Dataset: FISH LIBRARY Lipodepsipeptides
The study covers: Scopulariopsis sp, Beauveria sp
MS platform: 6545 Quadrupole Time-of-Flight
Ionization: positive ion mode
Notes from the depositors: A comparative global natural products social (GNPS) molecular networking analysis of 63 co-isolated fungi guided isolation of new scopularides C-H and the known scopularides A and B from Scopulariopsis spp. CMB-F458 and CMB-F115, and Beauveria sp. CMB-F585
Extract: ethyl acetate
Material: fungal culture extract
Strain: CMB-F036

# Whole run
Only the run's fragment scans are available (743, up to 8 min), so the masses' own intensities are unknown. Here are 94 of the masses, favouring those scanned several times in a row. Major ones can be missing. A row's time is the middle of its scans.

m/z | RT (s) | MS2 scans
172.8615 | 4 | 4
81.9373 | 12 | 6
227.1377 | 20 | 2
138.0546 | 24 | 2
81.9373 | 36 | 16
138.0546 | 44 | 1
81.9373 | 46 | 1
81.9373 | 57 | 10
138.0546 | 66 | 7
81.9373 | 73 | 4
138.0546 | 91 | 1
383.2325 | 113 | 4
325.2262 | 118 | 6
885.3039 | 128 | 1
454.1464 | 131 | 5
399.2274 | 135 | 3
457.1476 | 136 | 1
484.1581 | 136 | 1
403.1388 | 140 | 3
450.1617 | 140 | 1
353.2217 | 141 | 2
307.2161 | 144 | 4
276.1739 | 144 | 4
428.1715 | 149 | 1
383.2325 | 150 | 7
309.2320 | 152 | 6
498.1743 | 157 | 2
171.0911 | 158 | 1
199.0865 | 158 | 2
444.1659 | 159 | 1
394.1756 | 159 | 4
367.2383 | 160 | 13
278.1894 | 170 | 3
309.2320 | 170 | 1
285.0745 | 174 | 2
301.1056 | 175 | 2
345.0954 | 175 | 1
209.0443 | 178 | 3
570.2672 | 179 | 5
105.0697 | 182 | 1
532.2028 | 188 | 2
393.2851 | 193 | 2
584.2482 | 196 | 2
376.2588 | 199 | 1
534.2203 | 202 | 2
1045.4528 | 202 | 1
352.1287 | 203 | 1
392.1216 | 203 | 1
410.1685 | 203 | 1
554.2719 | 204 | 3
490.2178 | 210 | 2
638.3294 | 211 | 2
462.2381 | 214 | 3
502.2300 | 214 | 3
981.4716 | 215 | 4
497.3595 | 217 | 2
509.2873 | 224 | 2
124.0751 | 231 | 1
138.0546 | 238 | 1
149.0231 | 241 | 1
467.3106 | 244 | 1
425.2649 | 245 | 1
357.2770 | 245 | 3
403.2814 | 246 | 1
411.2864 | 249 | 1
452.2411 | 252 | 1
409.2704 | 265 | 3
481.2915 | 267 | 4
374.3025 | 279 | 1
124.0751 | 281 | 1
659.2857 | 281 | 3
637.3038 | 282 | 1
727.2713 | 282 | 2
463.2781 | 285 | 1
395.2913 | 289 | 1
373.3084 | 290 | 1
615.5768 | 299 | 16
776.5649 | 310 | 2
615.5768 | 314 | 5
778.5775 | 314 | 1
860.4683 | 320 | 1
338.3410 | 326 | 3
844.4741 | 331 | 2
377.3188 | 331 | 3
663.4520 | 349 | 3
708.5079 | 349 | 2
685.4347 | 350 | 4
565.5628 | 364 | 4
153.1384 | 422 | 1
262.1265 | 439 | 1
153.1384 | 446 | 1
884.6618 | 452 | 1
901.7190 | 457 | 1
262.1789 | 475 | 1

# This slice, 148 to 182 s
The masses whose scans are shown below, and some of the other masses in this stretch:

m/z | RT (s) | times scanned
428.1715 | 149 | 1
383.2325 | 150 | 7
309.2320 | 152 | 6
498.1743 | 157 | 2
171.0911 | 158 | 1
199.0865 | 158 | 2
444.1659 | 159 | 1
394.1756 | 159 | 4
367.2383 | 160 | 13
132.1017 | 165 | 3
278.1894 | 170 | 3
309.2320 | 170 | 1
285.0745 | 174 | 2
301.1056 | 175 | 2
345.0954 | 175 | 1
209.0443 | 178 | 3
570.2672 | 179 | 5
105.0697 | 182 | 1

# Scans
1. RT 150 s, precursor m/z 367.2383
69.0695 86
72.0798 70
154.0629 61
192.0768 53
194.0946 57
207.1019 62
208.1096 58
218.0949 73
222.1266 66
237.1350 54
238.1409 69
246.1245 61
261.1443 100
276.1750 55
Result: Likely Fumigaclavine C, C=CC(C)(C)c1[nH]c2cccc3c2c1CC1C3C(OC(C)=O)C(C)CN1C (C23H30N2O2, [M+H]+).
Possible structures for C23H30N2O2 [M+H]+ (probability):
  Fumigaclavine C, C=CC(C)(C)c1[nH]c2cccc3c2c1CC1C3C(OC(C)=O)C(C)CN1C 79%
  not listed 21%
Peak assignments:
  69.0695 = C5H9+
  72.0798 = C4H10N+
  154.0629 = C11H8N+
  194.0946 = C14H12N+
  208.1096 = C15H14N+
  222.1266 = C16H16N+
  237.1350 = C16H17N2+
  276.1750 = C20H22N+

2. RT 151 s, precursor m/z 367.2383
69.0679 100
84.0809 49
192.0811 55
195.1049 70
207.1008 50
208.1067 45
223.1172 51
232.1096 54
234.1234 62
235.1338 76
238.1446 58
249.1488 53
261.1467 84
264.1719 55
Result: Tentatively Fumigaclavine C, C=CC(C)(C)c1[nH]c2cccc3c2c1CC1C3C(OC(C)=O)C(C)CN1C (C23H30N2O2, [M+H]+).
Possible structures for C23H30N2O2 [M+H]+ (probability):
  Fumigaclavine C, C=CC(C)(C)c1[nH]c2cccc3c2c1CC1C3C(OC(C)=O)C(C)CN1C 52%
  not listed 48%
Peak assignments:
  69.0679 = C5H9+
  84.0809 = C5H10N+
  192.0811 = C14H10N+
  264.1719 = C19H22N+

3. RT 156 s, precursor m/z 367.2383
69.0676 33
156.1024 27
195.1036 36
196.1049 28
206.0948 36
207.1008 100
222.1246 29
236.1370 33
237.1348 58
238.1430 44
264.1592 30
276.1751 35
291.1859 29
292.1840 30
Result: Best ion formula, uncertain: C23H31N2O2+.
Peak assignments:
  156.1024 = C8H14NO2+
  206.0948 = C15H12N+
  222.1246 = C16H16N+
  276.1751 = C20H22N+
  291.1859 = C20H23N2+

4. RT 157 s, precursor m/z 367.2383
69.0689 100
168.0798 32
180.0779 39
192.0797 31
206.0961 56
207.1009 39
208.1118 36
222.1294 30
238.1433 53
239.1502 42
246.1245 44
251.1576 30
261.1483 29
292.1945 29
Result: Tentatively Fumigaclavine C, C=CC(C)(C)c1[nH]c2cccc3c2c1CC1C3C(OC(C)=O)C(C)CN1C (C23H30N2O2, [M+H]+).
Possible structures for C23H30N2O2 [M+H]+ (probability):
  Fumigaclavine C, C=CC(C)(C)c1[nH]c2cccc3c2c1CC1C3C(OC(C)=O)C(C)CN1C 51%
  not listed 49%
Peak assignments:
  69.0689 = C5H9+
  168.0798 = C12H10N+
  192.0797 = C14H10N+
  206.0961 = C15H12N+
  208.1118 = C15H14N+
  222.1294 = C16H16N+

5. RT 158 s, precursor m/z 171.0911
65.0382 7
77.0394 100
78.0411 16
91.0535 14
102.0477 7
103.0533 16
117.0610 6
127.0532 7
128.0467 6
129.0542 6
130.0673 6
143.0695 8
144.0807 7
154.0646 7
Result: Best ion formula, uncertain: C11H11N2+.
Peak assignments:
  65.0382 = C5H5+
  77.0394 = C6H5+
  91.0535 = C7H7+
  103.0533 = C8H7+
  127.0532 = C10H7+
  144.0807 = C10H10N+
  154.0646 = C11H8N+

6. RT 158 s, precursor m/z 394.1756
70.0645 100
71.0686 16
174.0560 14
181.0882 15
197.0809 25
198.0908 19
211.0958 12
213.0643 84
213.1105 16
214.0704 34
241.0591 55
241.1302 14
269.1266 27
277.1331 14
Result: Best ion formula, uncertain: C22H24N3O4+.
Possible structures for C22H23N3O4 [M+H]+ (probability):
  6-methoxyspirotryprostatin B, COc1ccc2c(c1)N=C(O)C21C=C2C(=O)N3CCCC3C(=O)N2C1C=C(C)C 48%
  not listed 52%
Peak assignments:
  70.0645 = C4H8N+
  174.0560 = C10H8NO2+
  197.0809 = C10H13O4+
  198.0908 = C13H12NO+
  211.0958 = C11H15O4+
  213.0643 = C12H9N2O2+
  213.1105 = C11H17O4+
  241.0591 = C13H9N2O3+
  269.1266 = C16H17N2O2+
  277.1331 = C18H17N2O+

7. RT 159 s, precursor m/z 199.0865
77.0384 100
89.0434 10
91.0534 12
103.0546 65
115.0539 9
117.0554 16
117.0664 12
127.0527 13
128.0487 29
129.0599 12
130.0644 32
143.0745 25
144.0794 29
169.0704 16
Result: Likely formula C12H10N2O ([M+H]+, ion C12H11N2O+).
Possible structures for C12H10N2O [M+H]+ (probability):
  Harmol, Cc1[nH]ccc2c1[nH]c1cc(=O)ccc12 15%
  not listed 85%
Peak assignments:
  77.0384 = C6H5+
  91.0534 = C7H7+
  103.0546 = C8H7+
  115.0539 = C9H7+
  127.0527 = C10H7+
  128.0487 = C9H6N+
  130.0644 = C9H8N+
  144.0794 = C10H10N+

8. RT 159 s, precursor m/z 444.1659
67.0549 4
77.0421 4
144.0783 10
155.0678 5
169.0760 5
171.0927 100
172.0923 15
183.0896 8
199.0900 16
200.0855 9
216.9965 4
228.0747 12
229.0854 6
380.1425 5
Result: [M+H]+ of C24H21N5O4. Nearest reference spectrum BRD-K35234321-001-01-9, CC1C(=O)N2c3ccccc3C3(O)CC4C(=O)NC(C)(c5nc6ccccc6c(=O)n54)N1C23; the fit is partial, so an isomer is as likely.
Peak assignments:
  169.0760 = C11H9N2+
  171.0927 = C11H11N2+
  183.0896 = C12H11N2+
  228.0747 = C12H10N3O2+
  229.0854 = C14H13O3+

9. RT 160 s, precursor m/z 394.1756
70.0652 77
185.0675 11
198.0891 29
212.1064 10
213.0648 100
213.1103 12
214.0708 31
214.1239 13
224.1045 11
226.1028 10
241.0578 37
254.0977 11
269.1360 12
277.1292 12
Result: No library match. Candidate ion formulas, none certain: C22H24N3O4+ 0.28. Small ions: 70.0652 C4H8N+. Commonly read as 70.0652 (proline immonium), though other structures fit.

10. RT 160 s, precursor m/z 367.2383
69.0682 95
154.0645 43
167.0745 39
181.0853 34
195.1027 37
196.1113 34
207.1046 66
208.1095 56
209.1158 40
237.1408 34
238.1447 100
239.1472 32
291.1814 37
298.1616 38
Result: Tentatively Fumigaclavine C, C=CC(C)(C)c1[nH]c2cccc3c2c1CC1C3C(OC(C)=O)C(C)CN1C (C23H30N2O2, [M+H]+).
Possible structures for C23H30N2O2 [M+H]+ (probability):
  Fumigaclavine C, C=CC(C)(C)c1[nH]c2cccc3c2c1CC1C3C(OC(C)=O)C(C)CN1C 52%
  not listed 48%
Peak assignments:
  69.0682 = C5H9+
  154.0645 = C11H8N+
  196.1113 = C14H14N+
  208.1095 = C15H14N+
  291.1814 = C20H23N2+

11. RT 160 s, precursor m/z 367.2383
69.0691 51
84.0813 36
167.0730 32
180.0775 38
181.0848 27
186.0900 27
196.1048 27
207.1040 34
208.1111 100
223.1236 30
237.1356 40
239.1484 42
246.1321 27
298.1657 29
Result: [M+H]+ of C23H30N2O2; a weak lead is Fumigaclavine C, C=CC(C)(C)c1[nH]c2cccc3c2c1CC1C3C(OC(C)=O)C(C)CN1C or something close to it.
Possible structures for C23H30N2O2 [M+H]+ (probability):
  Fumigaclavine C, C=CC(C)(C)c1[nH]c2cccc3c2c1CC1C3C(OC(C)=O)C(C)CN1C 43%
  not listed 57%
Peak assignments:
  69.0691 = C5H9+
  84.0813 = C5H10N+
  186.0900 = C12H12NO+
  208.1111 = C15H14N+
  223.1236 = C15H15N2+
  237.1356 = C16H17N2+

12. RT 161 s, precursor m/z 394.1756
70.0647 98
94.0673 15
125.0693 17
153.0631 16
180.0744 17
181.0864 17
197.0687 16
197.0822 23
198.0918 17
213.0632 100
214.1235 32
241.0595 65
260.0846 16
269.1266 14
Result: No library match. No confident formula. Small ions: 70.0647 C4H8N+. Commonly read as 70.0647 (proline immonium), though other structures fit.

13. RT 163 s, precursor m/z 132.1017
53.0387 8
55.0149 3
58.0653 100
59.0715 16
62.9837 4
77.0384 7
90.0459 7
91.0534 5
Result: Ion formula C6H14NO2+; adduct and structure open.
Possible structures (probability):
  Alanine betaine, CC(C(=O)[O-])[N+](C)(C)C as [M+H]+ 28%
  (2-methoxy-2-oxoethyl)-trimethylazanium, COC(=O)C[N+](C)(C)C as [M]+ 6%
  Beta-alanine betaine, C[N+](C)(C)CCC(=O)[O-] as [M+H]+ 5%
  (3-hydroxy-2-oxopropyl)-trimethylazanium, C[N+](C)(C)CC(=O)CO as [M]+ 3%
  not listed 58%
Peak assignments:
  53.0387 = C4H5+
  58.0653 = C3H8N+

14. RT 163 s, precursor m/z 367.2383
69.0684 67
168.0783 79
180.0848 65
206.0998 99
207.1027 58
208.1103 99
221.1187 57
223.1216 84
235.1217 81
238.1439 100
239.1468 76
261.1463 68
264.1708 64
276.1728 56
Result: [M+H]+ of C23H30N2O2; a weak lead is Fumigaclavine C, C=CC(C)(C)c1[nH]c2cccc3c2c1CC1C3C(OC(C)=O)C(C)CN1C or something close to it.
Possible structures for C23H30N2O2 [M+H]+ (probability):
  Fumigaclavine C, C=CC(C)(C)c1[nH]c2cccc3c2c1CC1C3C(OC(C)=O)C(C)CN1C 43%
  not listed 57%
Peak assignments:
  69.0684 = C5H9+
  168.0783 = C12H10N+
  208.1103 = C15H14N+
  223.1216 = C15H15N2+
  235.1217 = C16H15N2+
  264.1708 = C19H22N+
  276.1728 = C20H22N+

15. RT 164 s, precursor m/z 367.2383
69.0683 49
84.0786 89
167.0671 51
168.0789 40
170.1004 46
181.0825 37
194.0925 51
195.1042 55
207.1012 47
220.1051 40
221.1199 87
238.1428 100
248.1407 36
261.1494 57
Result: Ion formula C23H31N2O2+; adduct and structure open. Some main peaks are unassigned, so the spectrum may be mixed.

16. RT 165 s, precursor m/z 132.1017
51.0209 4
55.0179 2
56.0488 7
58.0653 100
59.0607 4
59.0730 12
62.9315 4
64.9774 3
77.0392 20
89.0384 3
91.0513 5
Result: Likely formula C6H13NO2 ([M+H]+, ion C6H14NO2+).
Possible structures (probability):
  Alanine betaine, CC(C(=O)[O-])[N+](C)(C)C as [M+H]+ 33%
  (2-methoxy-2-oxoethyl)-trimethylazanium, COC(=O)C[N+](C)(C)C as [M]+ 7%
  Beta-alanine betaine, C[N+](C)(C)CCC(=O)[O-] as [M+H]+ 4%
  (3-hydroxy-2-oxopropyl)-trimethylazanium, C[N+](C)(C)CC(=O)CO as [M]+ 4%
  not listed 52%
Peak assignments:
  51.0209 = C4H3+
  56.0488 = C3H6N+
  58.0653 = C3H8N+

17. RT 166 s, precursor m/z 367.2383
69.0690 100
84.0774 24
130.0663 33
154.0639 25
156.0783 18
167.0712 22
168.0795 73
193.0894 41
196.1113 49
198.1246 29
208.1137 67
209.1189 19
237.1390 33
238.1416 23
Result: Best ion formula, uncertain: C23H31N2O2+.
Peak assignments:
  69.0690 = C5H9+
  130.0663 = C9H8N+
  154.0639 = C11H8N+
  168.0795 = C12H10N+
  196.1113 = C14H14N+
  208.1137 = C15H14N+
  237.1390 = C16H17N2+

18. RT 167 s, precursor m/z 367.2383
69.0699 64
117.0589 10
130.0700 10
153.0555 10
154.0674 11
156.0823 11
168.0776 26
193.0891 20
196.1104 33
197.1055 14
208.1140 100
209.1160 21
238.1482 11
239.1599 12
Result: Likely formula C23H30N2O2 ([M+H]+, ion C23H31N2O2+).

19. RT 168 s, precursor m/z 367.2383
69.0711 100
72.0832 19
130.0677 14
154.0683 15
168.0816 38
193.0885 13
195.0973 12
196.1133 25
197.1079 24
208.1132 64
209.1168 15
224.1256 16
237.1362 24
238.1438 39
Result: [M+H]+ of C23H30N2O2; a weak lead is Fumigaclavine C, C=CC(C)(C)c1[nH]c2cccc3c2c1CC1C3C(OC(C)=O)C(C)CN1C or something close to it. This scan alone may not settle the call.
Possible structures for C23H30N2O2 [M+H]+ (probability):
  Fumigaclavine C, C=CC(C)(C)c1[nH]c2cccc3c2c1CC1C3C(OC(C)=O)C(C)CN1C 31%
  not listed 69%
Peak assignments:
  69.0711 = C5H9+
  168.0816 = C12H10N+
  196.1133 = C14H14N+
  197.1079 = C13H13N2+
  208.1132 = C15H14N+
  237.1362 = C16H17N2+

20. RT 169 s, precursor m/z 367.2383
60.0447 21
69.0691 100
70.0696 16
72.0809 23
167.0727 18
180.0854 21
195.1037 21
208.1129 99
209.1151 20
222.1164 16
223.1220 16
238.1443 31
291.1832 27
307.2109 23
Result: Likely Fumigaclavine C, C=CC(C)(C)c1[nH]c2cccc3c2c1CC1C3C(OC(C)=O)C(C)CN1C (C23H30N2O2, [M+H]+).
Possible structures for C23H30N2O2 [M+H]+ (probability):
  Fumigaclavine C, C=CC(C)(C)c1[nH]c2cccc3c2c1CC1C3C(OC(C)=O)C(C)CN1C 79%
  not listed 21%
Peak assignments:
  60.0447 = C2H6NO+
  69.0691 = C5H9+
  72.0809 = C4H10N+
  208.1129 = C15H14N+
  223.1220 = C15H15N2+
  291.1832 = C20H23N2+

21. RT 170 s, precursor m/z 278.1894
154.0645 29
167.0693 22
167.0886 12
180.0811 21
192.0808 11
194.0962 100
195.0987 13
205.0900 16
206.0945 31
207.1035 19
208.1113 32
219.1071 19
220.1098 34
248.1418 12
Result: Ion formula C20H24N+; adduct and structure open.
Peak assignments:
  154.0645 = C11H8N+
  180.0811 = C13H10N+
  192.0808 = C14H10N+
  194.0962 = C14H12N+
  206.0945 = C15H12N+
  208.1113 = C15H14N+
  220.1098 = C16H14N+
  248.1418 = C18H18N+

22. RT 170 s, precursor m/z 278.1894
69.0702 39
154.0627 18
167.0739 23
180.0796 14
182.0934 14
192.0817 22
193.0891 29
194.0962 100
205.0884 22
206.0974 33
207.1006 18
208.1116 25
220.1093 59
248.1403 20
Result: Ion formula C20H24N+; adduct and structure open.
Peak assignments:
  69.0702 = C5H9+
  180.0796 = C13H10N+
  192.0817 = C14H10N+
  194.0962 = C14H12N+
  206.0974 = C15H12N+
  208.1116 = C15H14N+
  220.1093 = C16H14N+
  248.1403 = C18H18N+

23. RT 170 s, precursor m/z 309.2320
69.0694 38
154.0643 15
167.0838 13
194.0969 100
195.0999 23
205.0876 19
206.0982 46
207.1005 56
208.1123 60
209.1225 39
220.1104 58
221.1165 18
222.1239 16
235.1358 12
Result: Best ion formula, uncertain: C21H29N2+. Some main peaks are unassigned, so the spectrum may be mixed.

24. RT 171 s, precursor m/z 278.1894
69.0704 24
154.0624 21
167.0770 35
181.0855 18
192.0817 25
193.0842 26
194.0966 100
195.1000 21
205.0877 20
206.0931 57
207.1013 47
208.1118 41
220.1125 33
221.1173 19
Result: Best ion formula, uncertain: C20H24N+.
Peak assignments:
  69.0704 = C5H9+
  192.0817 = C14H10N+
  194.0966 = C14H12N+
  208.1118 = C15H14N+
  220.1125 = C16H14N+

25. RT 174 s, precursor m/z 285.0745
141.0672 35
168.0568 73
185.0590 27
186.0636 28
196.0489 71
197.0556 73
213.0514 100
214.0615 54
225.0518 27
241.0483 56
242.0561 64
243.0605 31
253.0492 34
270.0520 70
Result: Likely formula C16H12O5 ([M+H]+, ion C16H13O5+).
Possible structures for C16H12O5 [M+H]+ (probability):
  Obtusifolin, COc1c(O)c(C)cc2c1C(=O)c1c(O)cccc1C2=O 7%
  Rubianthraquinone, COc1c(C)c(O)cc2c1C(=O)c1ccc(O)cc1C2=O 6%
  not listed 87%
Peak assignments:
  185.0590 = C12H9O2+
  213.0514 = C13H9O3+
  225.0518 = C14H9O3+
  241.0483 = C14H9O4+
  253.0492 = C15H9O4+

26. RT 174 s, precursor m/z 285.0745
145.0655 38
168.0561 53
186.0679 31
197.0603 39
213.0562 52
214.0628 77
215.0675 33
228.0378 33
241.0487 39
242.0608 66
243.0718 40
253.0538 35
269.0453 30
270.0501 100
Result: Likely formula C16H12O5 ([M+H]+, ion C16H13O5+).
Peak assignments:
  145.0655 = C10H9O+
  197.0603 = C13H9O2+
  213.0562 = C13H9O3+
  241.0487 = C14H9O4+
  269.0453 = C15H9O5+

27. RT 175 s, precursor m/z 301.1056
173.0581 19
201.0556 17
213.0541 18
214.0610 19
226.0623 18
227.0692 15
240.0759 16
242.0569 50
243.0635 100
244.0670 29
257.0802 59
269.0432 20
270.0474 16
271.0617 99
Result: Likely formula C17H16O5 ([M+H]+, ion C17H17O5+).
Possible structures for C17H16O5 [M+H]+ (probability):
  1,3,6-trimethoxy-8-methylxanthen-9-one, COc1cc(C)c2c(=O)c3c(OC)cc(OC)cc3oc2c1 8%
  3,4,6-trimethoxy-1-methylxanthen-9-one, COc1ccc2c(=O)c3c(C)cc(OC)c(OC)c3oc2c1 5%
  3,4,8-trimethoxy-1-methylxanthen-9-one, COc1cc(C)c2c(=O)c3c(OC)cccc3oc2c1OC 5%
  5-methylflavasperone, COc1cc(OC)c2c(c1)cc(OC)c1c(=O)cc(C)oc12 4%
  not listed 78%
Peak assignments:
  173.0581 = C11H9O2+
  201.0556 = C12H9O3+
  213.0541 = C13H9O3+
  227.0692 = C14H11O3+
  243.0635 = C14H11O4+
  257.0802 = C15H13O4+
  271.0617 = C15H11O5+

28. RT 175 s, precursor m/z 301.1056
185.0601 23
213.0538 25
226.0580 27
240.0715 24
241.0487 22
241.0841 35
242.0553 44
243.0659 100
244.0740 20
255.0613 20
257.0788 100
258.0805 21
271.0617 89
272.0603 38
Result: Likely formula C17H16O5 ([M+H]+, ion C17H17O5+).
Peak assignments:
  185.0601 = C12H9O2+
  213.0538 = C13H9O3+
  241.0487 = C14H9O4+
  241.0841 = C15H13O3+
  243.0659 = C14H11O4+
  255.0613 = C15H11O4+
  257.0788 = C15H13O4+
  271.0617 = C15H11O5+

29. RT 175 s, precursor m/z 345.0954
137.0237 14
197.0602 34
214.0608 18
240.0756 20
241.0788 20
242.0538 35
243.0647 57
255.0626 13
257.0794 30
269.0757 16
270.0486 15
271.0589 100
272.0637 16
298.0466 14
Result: Formula C18H16O7, ion [M+H]+. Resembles Trypacidin (COC(=O)C1=CC(=O)C=C(OC)C12Oc1cc(C)cc(OC)c1C2=O) but not peak for peak; possibly an isomer.
Peak assignments:
  137.0237 = C7H5O3+
  197.0602 = C13H9O2+
  243.0647 = C14H11O4+
  255.0626 = C15H11O4+
  257.0794 = C15H13O4+
  271.0589 = C15H11O5+

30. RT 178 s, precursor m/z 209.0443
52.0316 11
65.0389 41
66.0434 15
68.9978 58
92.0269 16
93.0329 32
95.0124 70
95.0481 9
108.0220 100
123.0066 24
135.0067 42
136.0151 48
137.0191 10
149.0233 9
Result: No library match. Candidate ion formulas, none certain: C10H9O5+ 0.89. Assuming C10H9O5+: fragment formulas: 149.0233 C8H5O3+, 95.0481 C6H7O+, 95.0124 C5H3O2+, 93.0329 C6H5O+, 68.9978 C3HO2+, 65.0389 C5H5+.

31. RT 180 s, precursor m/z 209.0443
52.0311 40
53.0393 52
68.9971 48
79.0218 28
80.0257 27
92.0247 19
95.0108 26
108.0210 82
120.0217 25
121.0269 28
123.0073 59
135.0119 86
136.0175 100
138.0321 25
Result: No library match. No confident formula. Small ions: 53.0393 C4H5+.

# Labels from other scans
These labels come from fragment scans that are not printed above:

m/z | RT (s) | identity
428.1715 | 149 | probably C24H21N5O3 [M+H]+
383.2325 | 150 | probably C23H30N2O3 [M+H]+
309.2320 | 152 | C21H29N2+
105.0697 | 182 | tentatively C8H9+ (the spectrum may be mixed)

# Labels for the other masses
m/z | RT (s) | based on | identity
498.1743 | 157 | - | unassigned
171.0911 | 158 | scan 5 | tentatively C11H11N2+
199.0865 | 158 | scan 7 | probably C12H10N2O [M+H]+
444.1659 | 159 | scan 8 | tentatively BRD-K35234321-001-01-9 or an isomer, C24H21N5O4 [M+H]+
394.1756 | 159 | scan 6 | tentatively C22H24N3O4+
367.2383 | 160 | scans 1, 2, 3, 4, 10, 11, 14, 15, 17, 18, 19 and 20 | likely Fumigaclavine C, C23H30N2O2 [M+H]+
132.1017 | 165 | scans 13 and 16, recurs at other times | probably C6H13NO2 [M+H]+ (perhaps background, or a peak's tail)
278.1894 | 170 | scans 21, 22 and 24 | C20H24N+
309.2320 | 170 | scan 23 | tentatively C21H29N2+ (the spectrum may be mixed)
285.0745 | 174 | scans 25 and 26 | probably C16H12O5 [M+H]+
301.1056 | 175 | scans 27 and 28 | probably C17H16O5 [M+H]+
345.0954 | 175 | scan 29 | tentatively Trypacidin or an isomer, C18H16O7 [M+H]+
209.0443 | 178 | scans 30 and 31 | unassigned
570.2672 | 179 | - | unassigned